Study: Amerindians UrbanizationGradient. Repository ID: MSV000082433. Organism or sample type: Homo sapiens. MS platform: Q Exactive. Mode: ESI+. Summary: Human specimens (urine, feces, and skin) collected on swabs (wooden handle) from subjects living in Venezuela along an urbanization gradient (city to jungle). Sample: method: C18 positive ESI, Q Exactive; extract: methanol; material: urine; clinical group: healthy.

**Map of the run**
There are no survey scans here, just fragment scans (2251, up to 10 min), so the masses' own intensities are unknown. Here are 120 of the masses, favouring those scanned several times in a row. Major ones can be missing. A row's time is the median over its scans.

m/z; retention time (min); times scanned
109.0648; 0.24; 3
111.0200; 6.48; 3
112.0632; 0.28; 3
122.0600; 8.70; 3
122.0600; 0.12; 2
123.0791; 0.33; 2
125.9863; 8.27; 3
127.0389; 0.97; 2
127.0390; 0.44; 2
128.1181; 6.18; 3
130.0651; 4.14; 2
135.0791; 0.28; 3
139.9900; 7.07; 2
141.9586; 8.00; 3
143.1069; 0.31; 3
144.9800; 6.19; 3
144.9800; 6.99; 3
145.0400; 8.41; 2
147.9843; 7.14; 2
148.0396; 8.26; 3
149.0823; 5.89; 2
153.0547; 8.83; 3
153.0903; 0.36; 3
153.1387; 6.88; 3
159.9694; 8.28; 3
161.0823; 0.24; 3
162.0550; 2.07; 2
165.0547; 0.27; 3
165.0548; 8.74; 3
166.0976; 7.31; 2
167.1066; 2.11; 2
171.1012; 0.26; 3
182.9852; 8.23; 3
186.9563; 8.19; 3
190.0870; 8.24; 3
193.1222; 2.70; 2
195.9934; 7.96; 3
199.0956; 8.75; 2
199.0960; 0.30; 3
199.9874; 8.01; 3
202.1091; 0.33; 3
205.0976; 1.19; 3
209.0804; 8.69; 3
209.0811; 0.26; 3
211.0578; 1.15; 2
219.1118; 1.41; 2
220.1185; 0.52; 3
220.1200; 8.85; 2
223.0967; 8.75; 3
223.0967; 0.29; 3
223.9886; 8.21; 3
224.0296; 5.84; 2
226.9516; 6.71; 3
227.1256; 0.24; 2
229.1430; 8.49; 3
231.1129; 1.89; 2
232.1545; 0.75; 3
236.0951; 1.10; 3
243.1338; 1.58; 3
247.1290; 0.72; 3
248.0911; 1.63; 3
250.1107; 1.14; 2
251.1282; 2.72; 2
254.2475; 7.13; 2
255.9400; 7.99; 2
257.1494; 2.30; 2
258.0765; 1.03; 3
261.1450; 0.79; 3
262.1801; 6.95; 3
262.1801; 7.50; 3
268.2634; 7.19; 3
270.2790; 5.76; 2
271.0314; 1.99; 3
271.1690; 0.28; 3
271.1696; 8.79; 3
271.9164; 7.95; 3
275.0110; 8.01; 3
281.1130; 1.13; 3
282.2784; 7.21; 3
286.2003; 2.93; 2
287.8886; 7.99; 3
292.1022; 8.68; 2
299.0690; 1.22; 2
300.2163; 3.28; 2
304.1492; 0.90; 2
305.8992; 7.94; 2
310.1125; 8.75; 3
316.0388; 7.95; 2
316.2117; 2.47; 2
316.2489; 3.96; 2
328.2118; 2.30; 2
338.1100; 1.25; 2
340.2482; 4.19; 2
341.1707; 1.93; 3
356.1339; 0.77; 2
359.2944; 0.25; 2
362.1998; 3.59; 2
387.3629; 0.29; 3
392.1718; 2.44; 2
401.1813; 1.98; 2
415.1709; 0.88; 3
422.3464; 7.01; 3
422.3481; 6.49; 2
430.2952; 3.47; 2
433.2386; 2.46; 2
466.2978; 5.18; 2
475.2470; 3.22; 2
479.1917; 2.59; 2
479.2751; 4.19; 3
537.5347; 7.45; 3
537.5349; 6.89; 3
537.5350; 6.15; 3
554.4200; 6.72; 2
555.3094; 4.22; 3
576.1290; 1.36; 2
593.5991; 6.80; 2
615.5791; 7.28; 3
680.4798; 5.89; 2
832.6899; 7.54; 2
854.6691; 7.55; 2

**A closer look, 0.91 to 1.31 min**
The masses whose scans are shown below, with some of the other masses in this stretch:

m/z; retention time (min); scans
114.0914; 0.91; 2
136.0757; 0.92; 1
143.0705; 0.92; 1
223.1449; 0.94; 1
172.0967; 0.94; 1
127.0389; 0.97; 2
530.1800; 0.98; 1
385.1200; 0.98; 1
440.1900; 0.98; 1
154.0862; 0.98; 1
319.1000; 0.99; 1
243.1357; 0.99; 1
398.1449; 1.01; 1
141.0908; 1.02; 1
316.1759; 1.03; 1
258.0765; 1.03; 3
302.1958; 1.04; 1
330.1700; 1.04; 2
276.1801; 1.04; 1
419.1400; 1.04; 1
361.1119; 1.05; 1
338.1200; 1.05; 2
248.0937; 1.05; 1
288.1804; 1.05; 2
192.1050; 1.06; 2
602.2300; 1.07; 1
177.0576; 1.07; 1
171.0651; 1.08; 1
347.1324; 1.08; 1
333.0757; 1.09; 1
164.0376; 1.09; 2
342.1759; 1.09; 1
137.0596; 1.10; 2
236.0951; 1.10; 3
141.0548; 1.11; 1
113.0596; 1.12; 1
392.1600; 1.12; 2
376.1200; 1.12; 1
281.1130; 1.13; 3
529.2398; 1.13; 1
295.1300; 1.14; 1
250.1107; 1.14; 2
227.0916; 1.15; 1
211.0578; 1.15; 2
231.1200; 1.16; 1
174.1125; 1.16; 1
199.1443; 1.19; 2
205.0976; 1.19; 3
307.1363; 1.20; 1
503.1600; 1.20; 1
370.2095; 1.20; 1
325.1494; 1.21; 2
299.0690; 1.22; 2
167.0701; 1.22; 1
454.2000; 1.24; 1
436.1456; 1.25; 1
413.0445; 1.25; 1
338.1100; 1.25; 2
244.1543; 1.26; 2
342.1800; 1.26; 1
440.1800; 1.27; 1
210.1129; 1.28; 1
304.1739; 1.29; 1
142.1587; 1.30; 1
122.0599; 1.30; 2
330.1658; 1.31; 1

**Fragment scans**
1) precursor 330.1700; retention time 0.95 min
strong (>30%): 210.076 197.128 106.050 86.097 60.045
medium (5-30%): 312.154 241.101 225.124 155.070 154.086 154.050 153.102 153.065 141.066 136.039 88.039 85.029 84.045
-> Ion formula probably C19H24NO4+. This ion alone may not settle the call.
Peak formulas, by exact mass:
  241.101 = C19H13+
  210.076 = C10H12NO4+ (loss of C9H12)
  155.070 = C8H11O3+ (loss of C11H13NO)
  154.086 = C8H12NO2+ (loss of C11H12O2)
  154.050 = C7H8NO3+ (loss of C12H16O)
  136.039 = C7H6NO2+ (loss of C12H18O2)
  106.050 = C3H8NO3+
  88.039 = C3H6NO2+
  86.097 = C5H12N+
  85.029 = C4H5O2+
  84.045 = C4H6NO+
  60.045 = C2H6NO+

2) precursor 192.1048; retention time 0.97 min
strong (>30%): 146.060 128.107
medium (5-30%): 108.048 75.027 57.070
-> C8H18NO2S+; most likely C8H17NO2S as [M+H]+. No structure assigned.
Peak formulas, by exact mass:
  128.107 = C7H14NO+ (loss of CH4OS)
  108.048 = C3H10NOS+ (loss of C5H8O)
  75.027 = C3H7S+ (loss of C5H11NO2)
  57.070 = C4H9+ (loss of C4H9NO2S)

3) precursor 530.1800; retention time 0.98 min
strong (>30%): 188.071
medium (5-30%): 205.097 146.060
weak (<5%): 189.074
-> Candidate ion formulas, none certain: C22H32N3O10S+, score 0.34.

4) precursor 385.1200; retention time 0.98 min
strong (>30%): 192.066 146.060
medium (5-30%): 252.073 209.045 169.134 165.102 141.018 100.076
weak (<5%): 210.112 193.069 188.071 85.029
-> Low-mass fragments fit 169.134 C9H17N2O+, 165.102 C9H13N2O+, 100.076 C5H10NO+.

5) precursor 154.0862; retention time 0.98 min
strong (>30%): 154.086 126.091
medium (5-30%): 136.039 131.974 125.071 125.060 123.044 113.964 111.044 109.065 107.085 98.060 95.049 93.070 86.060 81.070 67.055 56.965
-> Composition C8H12NO2+; not identified further.
Peak formulas, by exact mass:
  154.086 = precursor
  126.091 = C7H12NO+ (loss of CO)
  125.060 = C7H9O2+ (loss of CH3N)
  123.044 = C7H7O2+ (loss of CH5N)
  111.044 = C6H7O2+ (loss of C2H5N)
  109.065 = C7H9O+ (loss of CH3NO)
  98.060 = C5H8NO+ (loss of C3H4O)
  95.049 = C6H7O+ (loss of C2H5NO)
  93.070 = C7H9+ (loss of CH3NO2)
  86.060 = C4H8NO+ (loss of C4H4O)
  81.070 = C6H9+ (loss of C2H3NO2)
  67.055 = C5H7+ (loss of C3H5NO2)

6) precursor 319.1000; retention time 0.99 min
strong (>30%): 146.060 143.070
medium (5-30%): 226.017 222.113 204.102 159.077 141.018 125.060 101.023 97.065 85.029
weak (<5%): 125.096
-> Low-mass fragments fit 159.077 C6H11N2O3+, 143.070 C7H11O3+, 125.060 C7H9O2+, 101.023 C4H5O3+, 97.065 C6H9O+, 85.029 C4H5O2+.

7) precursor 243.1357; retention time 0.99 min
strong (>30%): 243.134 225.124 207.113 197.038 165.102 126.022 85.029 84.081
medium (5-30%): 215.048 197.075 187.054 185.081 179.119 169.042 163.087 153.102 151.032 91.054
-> Composition C11H19N2O4+; not identified further.
Peak formulas, by exact mass:
  243.134 = precursor
  225.124 = C11H17N2O3+ (loss of H2O)
  207.113 = C11H15N2O2+ (loss of 2 H2O)
  185.081 = C9H13O4+ (loss of C2H6N2)
  179.119 = C10H15N2O+ (loss of CH2O2 + H2O)
  165.102 = C9H13N2O+ (loss of C2H6O3)
  163.087 = C9H11N2O+
  153.102 = C8H13N2O+ (loss of C3H6O3)
  91.054 = C7H7+ (loss of C4H12N2O4)
  85.029 = C4H5O2+ (loss of C7H14N2O2)
  84.081 = C5H10N+ (loss of C6H9NO4)

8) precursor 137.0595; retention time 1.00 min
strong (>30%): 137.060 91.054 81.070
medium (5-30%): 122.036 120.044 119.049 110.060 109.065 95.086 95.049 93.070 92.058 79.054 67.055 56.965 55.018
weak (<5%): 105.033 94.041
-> Composition C8H9O2+; not identified further. Possibly formed in the source.
Peak formulas, by exact mass:
  137.060 = precursor
  122.036 = C7H6O2+•
  119.049 = C8H7O+ (loss of H2O)
  109.065 = C7H9O+ (loss of CO)
  105.033 = C7H5O+ (loss of CH4O)
  95.049 = C6H7O+ (loss of C2H2O)
  93.070 = C7H9+ (loss of CO2)
  91.054 = C7H7+ (loss of CH2O2)
  81.070 = C6H9+ (loss of C2O2)
  79.054 = C6H7+ (loss of C2H2O2)
  67.055 = C5H7+ (loss of C3H2O2)
  55.018 = C3H3O+ (loss of C5H6O)

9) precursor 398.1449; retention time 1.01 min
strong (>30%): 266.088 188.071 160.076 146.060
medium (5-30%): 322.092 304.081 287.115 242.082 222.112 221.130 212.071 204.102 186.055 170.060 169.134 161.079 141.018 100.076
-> Ion formula probably C18H24NO9+.
Peak formulas, by exact mass:
  322.092 = C15H16NO7+ (loss of C3H8O2)
  304.081 = C15H14NO6+
  287.115 = C16H17NO4+•
  266.088 = C9H16NO8+ (loss of C9H8O)
  222.112 = C12H16NO3+ (loss of C6H8O6)
  212.071 = C13H10NO2+
  204.102 = C12H14NO2+ (loss of C6H10O7)
  188.071 = C11H10NO2+
  186.055 = C11H8NO2+
  170.060 = C11H8NO+
  160.076 = C10H10NO+
  146.060 = C9H8NO+
  141.018 = C6H5O4+
  100.076 = C5H10NO+
Structure candidates for C18H23NO9 [M+H]+, most likely first:
  O=C(Oc1c(CO)[nH]c2ccccc12)C1OC(O)(CO)C(O)C1OCCCO (0.21)
  none of these (0.79)

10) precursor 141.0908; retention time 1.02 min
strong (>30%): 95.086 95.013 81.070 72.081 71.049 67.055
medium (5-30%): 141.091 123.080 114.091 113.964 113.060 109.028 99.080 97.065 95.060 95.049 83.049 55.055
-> Composition C8H13O2+; not identified further.
Peak formulas, by exact mass:
  141.091 = precursor
  123.080 = C8H11O+ (loss of H2O)
  113.060 = C6H9O2+ (loss of C2H4)
  99.080 = C6H11O+ (loss of C2H2O)
  97.065 = C6H9O+ (loss of C2H4O)
  95.086 = C7H11+ (loss of CH2O2)
  95.049 = C6H7O+ (loss of C2H6O)
  83.049 = C5H7O+ (loss of C3H6O)
  81.070 = C6H9+ (loss of C2H4O2)
  71.049 = C4H7O+ (loss of C4H6O)
  67.055 = C5H7+ (loss of C3H6O2)
  55.055 = C4H7+ (loss of C4H6O2)

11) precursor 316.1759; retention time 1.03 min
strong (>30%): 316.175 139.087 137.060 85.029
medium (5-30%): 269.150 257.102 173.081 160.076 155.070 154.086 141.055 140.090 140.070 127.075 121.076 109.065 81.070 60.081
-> Lipid: CAR 8:2;O2 (C15H25NO6, [M+H]+).
Peak formulas, by exact mass:
  316.175 = precursor
  257.102 = C12H17O6+ (loss of C3H9N)
  173.081 = C8H13O4+ (loss of C7H13NO2)
  160.076 = C10H10NO+
  155.070 = C8H11O3+ (loss of C7H15NO3)
  154.086 = C8H12NO2+ (loss of C7H14O4)
  141.055 = C7H9O3+ (loss of C8H17NO3)
  140.070 = C7H10NO2+ (loss of C8H16O4)
  137.060 = C8H9O2+ (loss of C7H17NO4)
  127.075 = C7H11O2+ (loss of C8H15NO4)
  109.065 = C7H9O+
  85.029 = C4H5O2+
  81.070 = C6H9+
  60.081 = C3H10N+

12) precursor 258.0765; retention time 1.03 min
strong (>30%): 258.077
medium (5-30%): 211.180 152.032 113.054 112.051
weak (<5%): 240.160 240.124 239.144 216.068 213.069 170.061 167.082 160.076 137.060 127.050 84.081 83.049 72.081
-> Composition C9H17NNaO4S+; not identified further. This ion alone may not settle the call.

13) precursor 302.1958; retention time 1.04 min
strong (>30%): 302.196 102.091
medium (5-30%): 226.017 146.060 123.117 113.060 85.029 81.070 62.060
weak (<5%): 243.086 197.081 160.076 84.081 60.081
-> [M+H]+ of C15H27NO5; best candidate, uncertain: CC1(C)CC(OC(=O)CCC(=O)O)CC(C)(C)N1CCO.
Peak formulas, by exact mass:
  302.196 = precursor
  160.076 = C10H10NO+
  146.060 = C9H8NO+
  123.117 = C9H15+ (loss of C6H13NO5)
  113.060 = C6H9O2+ (loss of C9H19NO3)
  102.091 = C5H12NO+
  85.029 = C4H5O2+
  84.081 = C5H10N+
  81.070 = C6H9+
  62.060 = C2H8NO+
  60.081 = C3H10N+
Structure candidates for C15H27NO5 [M+H]+, most likely first:
  CC1(C)CC(OC(=O)CCC(=O)O)CC(C)(C)N1CCO (0.58)
  none of these (0.42)

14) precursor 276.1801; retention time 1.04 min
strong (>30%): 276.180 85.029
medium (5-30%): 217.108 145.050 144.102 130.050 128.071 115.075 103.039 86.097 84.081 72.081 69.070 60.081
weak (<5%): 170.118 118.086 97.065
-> Lipid: CAR 6:0;O (C13H25NO5, [M+H]+). The places of the oxygens and of any double bond are not determined.
Peak formulas, by exact mass:
  276.180 = precursor
  217.108 = C10H17O5+ (loss of C3H9N)
  170.118 = C9H16NO2+ (loss of C4H10O3)
  145.050 = C6H9O4+ (loss of C7H17NO)
  144.102 = C7H14NO2+ (loss of C6H12O3)
  130.050 = C5H8NO3+ (loss of C8H18O2)
  128.071 = C6H10NO2+ (loss of C7H16O3)
  118.086 = C5H12NO2+ (loss of C8H14O3)
  115.075 = C6H11O2+ (loss of C7H15NO3)
  103.039 = C4H7O3+ (loss of C9H19NO2)
  97.065 = C6H9O+ (loss of C7H17NO4)
  86.097 = C5H12N+ (loss of C8H14O5)
  85.029 = C4H5O2+ (loss of C9H21NO3)
  84.081 = C5H10N+ (loss of C8H16O5)
  72.081 = C4H10N+
  69.070 = C5H9+
  60.081 = C3H10N+

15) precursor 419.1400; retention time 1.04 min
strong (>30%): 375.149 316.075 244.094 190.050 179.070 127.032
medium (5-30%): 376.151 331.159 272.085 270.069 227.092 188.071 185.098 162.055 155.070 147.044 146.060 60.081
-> Low-mass fragments fit 155.070 C8H11O3+, 60.081 C3H10N+.

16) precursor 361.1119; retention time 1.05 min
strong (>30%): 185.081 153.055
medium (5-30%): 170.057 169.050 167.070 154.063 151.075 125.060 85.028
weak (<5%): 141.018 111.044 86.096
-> C15H21O10+; most likely C15H20O10 as [M+H]+. No structure assigned. This scan alone may not settle the call.
Peak formulas, by exact mass:
  185.081 = C9H13O4+ (loss of C6H8O6)
  170.057 = C8H10O4+•
  169.050 = C8H9O4+ (loss of C7H12O6)
  167.070 = C9H11O3+ (loss of C6H10O7)
  153.055 = C8H9O3+
  151.075 = C9H11O2+
  141.018 = C6H5O4+
  125.060 = C7H9O2+
  111.044 = C6H7O2+
  85.028 = C4H5O2+
Structure candidates for C15H20O10 [M+H]+, most likely first:
  Benzoic acid + 1O, 2MeO, O-Hex, COc1cc(C(=O)OC2OC(CO)C(O)C(O)C2O)cc(OC)c1O (0.21)
  Glucosyringic acid, COc1cc(C(=O)O)cc(OC)c1OC1OC(CO)C(O)C(O)C1O (0.10)
  none of these (0.69)

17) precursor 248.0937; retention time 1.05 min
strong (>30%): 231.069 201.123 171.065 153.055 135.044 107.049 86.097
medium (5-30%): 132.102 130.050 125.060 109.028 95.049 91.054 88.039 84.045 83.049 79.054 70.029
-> Composition C10H18NO4S+; not identified further.
Peak formulas, by exact mass:
  231.069 = C10H15O4S+ (loss of NH3)
  171.065 = C8H11O4+ (loss of C2H7NS)
  153.055 = C8H9O3+
  135.044 = C8H7O2+
  125.060 = C7H9O2+ (loss of C3H9NO2S)
  109.028 = C6H5O2+
  107.049 = C7H7O+
  95.049 = C6H7O+ (loss of C4H11NO3S)
  91.054 = C7H7+
  83.049 = C5H7O+ (loss of C5H11NO3S)
  79.054 = C6H7+ (loss of C4H11NO4S)

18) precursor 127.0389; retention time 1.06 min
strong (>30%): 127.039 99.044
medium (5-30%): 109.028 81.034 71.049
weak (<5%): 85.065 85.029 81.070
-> Composition C6H7O3+; not identified further.
Peak formulas, by exact mass:
  127.039 = precursor
  109.028 = C6H5O2+ (loss of H2O)
  99.044 = C5H7O2+ (loss of CO)
  85.029 = C4H5O2+ (loss of C2H2O)
  81.034 = C5H5O+ (loss of CH2O2)
  71.049 = C4H7O+ (loss of C2O2)

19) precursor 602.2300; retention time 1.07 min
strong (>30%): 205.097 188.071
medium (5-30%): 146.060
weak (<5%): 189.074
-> Unknown.

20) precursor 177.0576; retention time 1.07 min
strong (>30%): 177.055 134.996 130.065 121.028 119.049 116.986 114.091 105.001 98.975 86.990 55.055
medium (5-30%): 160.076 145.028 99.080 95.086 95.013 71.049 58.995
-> Composition C7H13O3S+; not identified further. Possibly formed in the source.

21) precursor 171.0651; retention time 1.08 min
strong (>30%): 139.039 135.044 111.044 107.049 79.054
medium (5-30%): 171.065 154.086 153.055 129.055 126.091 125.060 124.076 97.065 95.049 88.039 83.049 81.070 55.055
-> Composition C8H11O4+; not identified further.
Peak formulas, by exact mass:
  171.065 = precursor
  153.055 = C8H9O3+ (loss of H2O)
  139.039 = C7H7O3+ (loss of CH4O)
  135.044 = C8H7O2+ (loss of 2 H2O)
  129.055 = C6H9O3+ (loss of C2H2O)
  125.060 = C7H9O2+ (loss of CH2O2)
  111.044 = C6H7O2+ (loss of C2H4O2)
  107.049 = C7H7O+ (loss of CH2O2 + H2O)
  97.065 = C6H9O+ (loss of C2H2O3)
  95.049 = C6H7O+ (loss of C2H4O3)
  83.049 = C5H7O+ (loss of C3H4O3)
  81.070 = C6H9+ (loss of C2H2O4)
  79.054 = C6H7+ (loss of C2H4O4)
  55.055 = C4H7+ (loss of C4H4O4)

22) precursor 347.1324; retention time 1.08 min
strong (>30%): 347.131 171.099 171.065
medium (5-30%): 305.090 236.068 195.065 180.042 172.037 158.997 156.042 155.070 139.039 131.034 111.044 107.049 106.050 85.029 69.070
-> Low-mass fragments fit 155.070 C8H11O3+, 106.050 C3H8NO3+, 85.029 C4H5O2+, 69.070 C5H9+.

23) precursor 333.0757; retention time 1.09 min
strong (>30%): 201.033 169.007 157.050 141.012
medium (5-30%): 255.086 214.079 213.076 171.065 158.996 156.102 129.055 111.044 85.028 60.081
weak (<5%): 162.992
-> Likely COC(=O)Cc1cn(C2OC(CO)C(O)C2O)c(=S)[nH]c1=O (C12H16N2O7S, [M+H]+).
Peak formulas, by exact mass:
  255.086 = C12H15O6+ (loss of H2N2OS)
  213.076 = C10H13O5+ (loss of C2H4N2O2S)
  201.033 = C7H9N2O3S+ (*n1cc(CC(=O)OC)c(=O)[nH]c1=S)
  171.065 = C8H11O4+ (loss of C4H6N2O3S)
  169.007 = C6H5N2O2S+ (loss of C6H12O5)
  158.996 = C2H7O6S+ (loss of C10H10N2O)
  157.050 = C7H9O4+ (loss of C5H8N2O3S)
  156.102 = C8H14NO2+ (loss of C4H3NO5S)
  141.012 = C5H5N2OS+ (loss of C7H12O6)
  129.055 = C6H9O3+
  111.044 = C6H7O2+
  85.028 = C4H5O2+
  60.081 = C3H10N+
Structure candidates, most likely first:
  COC(=O)Cc1cn(C2OC(CO)C(O)C2O)c(=S)[nH]c1=O as [M+H]+ (0.72)
  COC(=O)CSc1[nH]c(=O)cc[n+]1C1OC(CO)C(O)C1O as [M+H]+ (0.04)
  none of these (0.24)

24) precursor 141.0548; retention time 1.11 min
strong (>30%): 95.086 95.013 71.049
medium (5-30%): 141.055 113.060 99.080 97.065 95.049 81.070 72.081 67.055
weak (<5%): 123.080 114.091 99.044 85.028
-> C7H9O3+; most likely C7H8O3 as [M+H]+. No structure assigned.
Peak formulas, by exact mass:
  141.055 = precursor
  113.060 = C6H9O2+ (loss of CO)
  99.044 = C5H7O2+ (loss of C2H2O)
  97.065 = C6H9O+ (loss of CO2)
  95.049 = C6H7O+ (loss of CH2O2)
  95.013 = C5H3O2+ (loss of C2H6O)
  85.028 = C4H5O2+ (loss of C3H4O)
  71.049 = C4H7O+ (loss of C3H2O2)
  67.055 = C5H7+ (loss of C2H2O3)

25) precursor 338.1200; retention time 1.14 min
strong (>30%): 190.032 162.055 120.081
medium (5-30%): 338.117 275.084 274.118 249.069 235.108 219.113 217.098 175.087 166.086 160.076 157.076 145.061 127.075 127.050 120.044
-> Candidate ion formulas, none certain: C12H24N3O4S2+, score 0.13. Low-mass fragments fit 145.061 C5H9N2O3+, 127.075 C7H11O2+, 127.050 C5H7N2O2+, 120.081 C8H10N+.

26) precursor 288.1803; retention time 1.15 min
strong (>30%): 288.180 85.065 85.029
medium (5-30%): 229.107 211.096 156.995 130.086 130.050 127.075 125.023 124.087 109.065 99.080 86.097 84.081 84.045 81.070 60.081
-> CAR 7:1;O, C14H25NO5, [M+H]+; acylcarnitine by its class-specific fragments.
Peak formulas, by exact mass:
  288.180 = precursor
  229.107 = C11H17O5+ (loss of C3H9N)
  211.096 = C11H15O4+
  130.086 = C6H12NO2+ (loss of C8H14O3)
  130.050 = C5H8NO3+ (loss of C9H18O2)
  127.075 = C7H11O2+ (loss of C7H15NO3)
  125.023 = C6H5O3+
  109.065 = C7H9O+ (loss of C7H17NO4)
  99.080 = C6H11O+ (loss of C8H15NO4)
  86.097 = C5H12N+
  85.065 = C5H9O+
  85.029 = C4H5O2+
  84.081 = C5H10N+
  84.045 = C4H6NO+
  81.070 = C6H9+
  60.081 = C3H10N+

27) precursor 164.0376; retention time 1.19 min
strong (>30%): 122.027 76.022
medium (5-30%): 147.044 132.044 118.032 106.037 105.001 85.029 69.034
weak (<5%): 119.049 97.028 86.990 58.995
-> [M+H]+ of C5H9NO3S. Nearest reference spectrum N-acetyl-l-cysteine, CC(=O)NC(CS)C(=O)O; the fit is partial, so an isomer is as likely.
Peak formulas, by exact mass:
  122.027 = C3H8NO2S+ (loss of C2H2O)
  118.032 = C4H8NOS+ (loss of CH2O2)
  105.001 = C3H5O2S+ (loss of C2H5NO)
  86.990 = C3H3OS+ (loss of C2H7NO2)
  76.022 = C2H6NS+ (loss of C3H4O3)
  58.995 = C2H3S+ (loss of C3H7NO3)

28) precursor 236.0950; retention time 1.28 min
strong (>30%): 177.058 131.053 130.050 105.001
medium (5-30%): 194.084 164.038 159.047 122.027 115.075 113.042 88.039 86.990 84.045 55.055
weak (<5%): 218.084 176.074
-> C9H18NO4S+; most likely C9H17NO4S as [M+H]+. No structure assigned.
Peak formulas, by exact mass:
  218.084 = C9H16NO3S+ (loss of H2O)
  194.084 = C7H16NO3S+ (loss of C2H2O)
  177.058 = C7H13O3S+ (loss of C2H5NO)
  176.074 = C7H14NO2S+ (loss of C2H4O2)
  164.038 = C5H10NO3S+ (loss of C4H8O)
  159.047 = C7H11O2S+ (loss of C2H7NO2)
  131.053 = C6H11OS+ (loss of C3H7NO3)
  130.050 = C5H8NO3+ (loss of C4H10OS)
  122.027 = C3H8NO2S+ (loss of C6H10O2)
  115.075 = C6H11O2+ (loss of C3H7NO2S)
  113.042 = C6H9S+ (loss of C3H9NO4)
  105.001 = C3H5O2S+ (loss of C6H13NO2)
  88.039 = C3H6NO2+ (loss of C6H12O2S)
  86.990 = C3H3OS+ (loss of C6H15NO3)
  84.045 = C4H6NO+ (loss of C5H12O3S)
  55.055 = C4H7+ (loss of C5H11NO4S)
Structure candidates for C9H17NO4S [M+H]+, most likely first:
  2-acetamido-3-(4-hydroxybutan-2-ylsulfanyl)propanoic acid, CC(=O)NC(CSC(C)CCO)C(=O)O (0.12)
  CC(=O)NC(CSCC(C)CO)C(=O)O (0.05)
  none of these (0.83)

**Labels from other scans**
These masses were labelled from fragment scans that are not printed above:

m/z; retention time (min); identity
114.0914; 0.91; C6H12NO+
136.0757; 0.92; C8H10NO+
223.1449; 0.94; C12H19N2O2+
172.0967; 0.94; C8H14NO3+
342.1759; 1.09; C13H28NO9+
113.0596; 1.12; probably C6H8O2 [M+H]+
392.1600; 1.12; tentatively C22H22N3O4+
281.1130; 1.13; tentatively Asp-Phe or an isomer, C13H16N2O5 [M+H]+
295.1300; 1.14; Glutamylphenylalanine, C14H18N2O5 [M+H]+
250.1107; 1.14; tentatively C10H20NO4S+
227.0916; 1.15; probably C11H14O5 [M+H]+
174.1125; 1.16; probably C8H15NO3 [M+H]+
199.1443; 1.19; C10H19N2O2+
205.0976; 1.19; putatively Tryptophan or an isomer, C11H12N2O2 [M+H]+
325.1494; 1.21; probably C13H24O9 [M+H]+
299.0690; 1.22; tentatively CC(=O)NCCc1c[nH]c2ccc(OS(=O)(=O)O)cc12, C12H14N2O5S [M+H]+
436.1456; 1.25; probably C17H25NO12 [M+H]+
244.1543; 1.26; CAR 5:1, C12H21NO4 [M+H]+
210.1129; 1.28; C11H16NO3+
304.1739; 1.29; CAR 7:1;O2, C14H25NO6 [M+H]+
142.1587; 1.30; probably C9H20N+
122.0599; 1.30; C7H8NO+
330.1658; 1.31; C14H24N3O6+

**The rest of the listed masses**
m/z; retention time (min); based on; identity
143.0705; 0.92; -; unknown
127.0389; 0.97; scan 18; C6H7O3+
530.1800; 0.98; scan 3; unknown
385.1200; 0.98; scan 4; unknown
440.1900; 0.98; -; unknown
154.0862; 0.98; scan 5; C8H12NO2+
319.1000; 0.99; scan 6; unknown
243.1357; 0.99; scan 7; C11H19N2O4+
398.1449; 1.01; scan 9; tentatively C18H24NO9+
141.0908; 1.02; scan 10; C8H13O2+
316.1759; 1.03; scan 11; CAR 8:2;O2, C15H25NO6 [M+H]+
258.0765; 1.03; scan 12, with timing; probably [M+Na]+ of the molecule that gives 236.0951 (C9H17NO4S)
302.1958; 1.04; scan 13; tentatively CC1(C)CC(OC(=O)CCC(=O)O)CC(C)(C)N1CCO, C15H27NO5 [M+H]+, usually a lab contaminant
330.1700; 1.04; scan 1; tentatively C19H24NO4+
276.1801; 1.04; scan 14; CAR 6:0;O, C13H25NO5 [M+H]+
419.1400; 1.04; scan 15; unknown
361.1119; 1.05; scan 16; probably C15H20O10 [M+H]+
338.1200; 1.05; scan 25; unknown
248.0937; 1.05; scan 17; C10H18NO4S+
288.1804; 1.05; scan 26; CAR 7:1;O, C14H25NO5 [M+H]+
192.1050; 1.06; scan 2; probably C8H17NO2S [M+H]+
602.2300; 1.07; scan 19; unknown
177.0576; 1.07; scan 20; probably C7H13O3S+
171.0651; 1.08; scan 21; C8H11O4+
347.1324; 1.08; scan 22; unknown
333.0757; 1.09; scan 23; likely COC(=O)Cc1cn(C2OC(CO)C(O)C2O)c(=S)[nH]c1=O, C12H16N2O7S [M+H]+
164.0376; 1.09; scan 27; tentatively N-acetyl-l-cysteine or an isomer, C5H9NO3S [M+H]+
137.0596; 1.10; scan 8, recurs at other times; C8H9O2+ (perhaps background, or a peak's tail)
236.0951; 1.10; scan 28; probably C9H17NO4S [M+H]+
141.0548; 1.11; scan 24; probably C7H8O3 [M+H]+
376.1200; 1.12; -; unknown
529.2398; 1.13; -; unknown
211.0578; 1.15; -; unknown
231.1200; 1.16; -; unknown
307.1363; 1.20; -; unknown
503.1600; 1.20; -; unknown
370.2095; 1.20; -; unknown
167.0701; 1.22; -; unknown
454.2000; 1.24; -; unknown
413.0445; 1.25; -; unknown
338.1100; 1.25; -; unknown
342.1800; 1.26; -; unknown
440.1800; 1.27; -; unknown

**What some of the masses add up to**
- At 1.10 min, 2 masses probably come from one molecule, C9H17NO4S: 236.0951 [M+H]+ and 258.0765 [M+Na]+.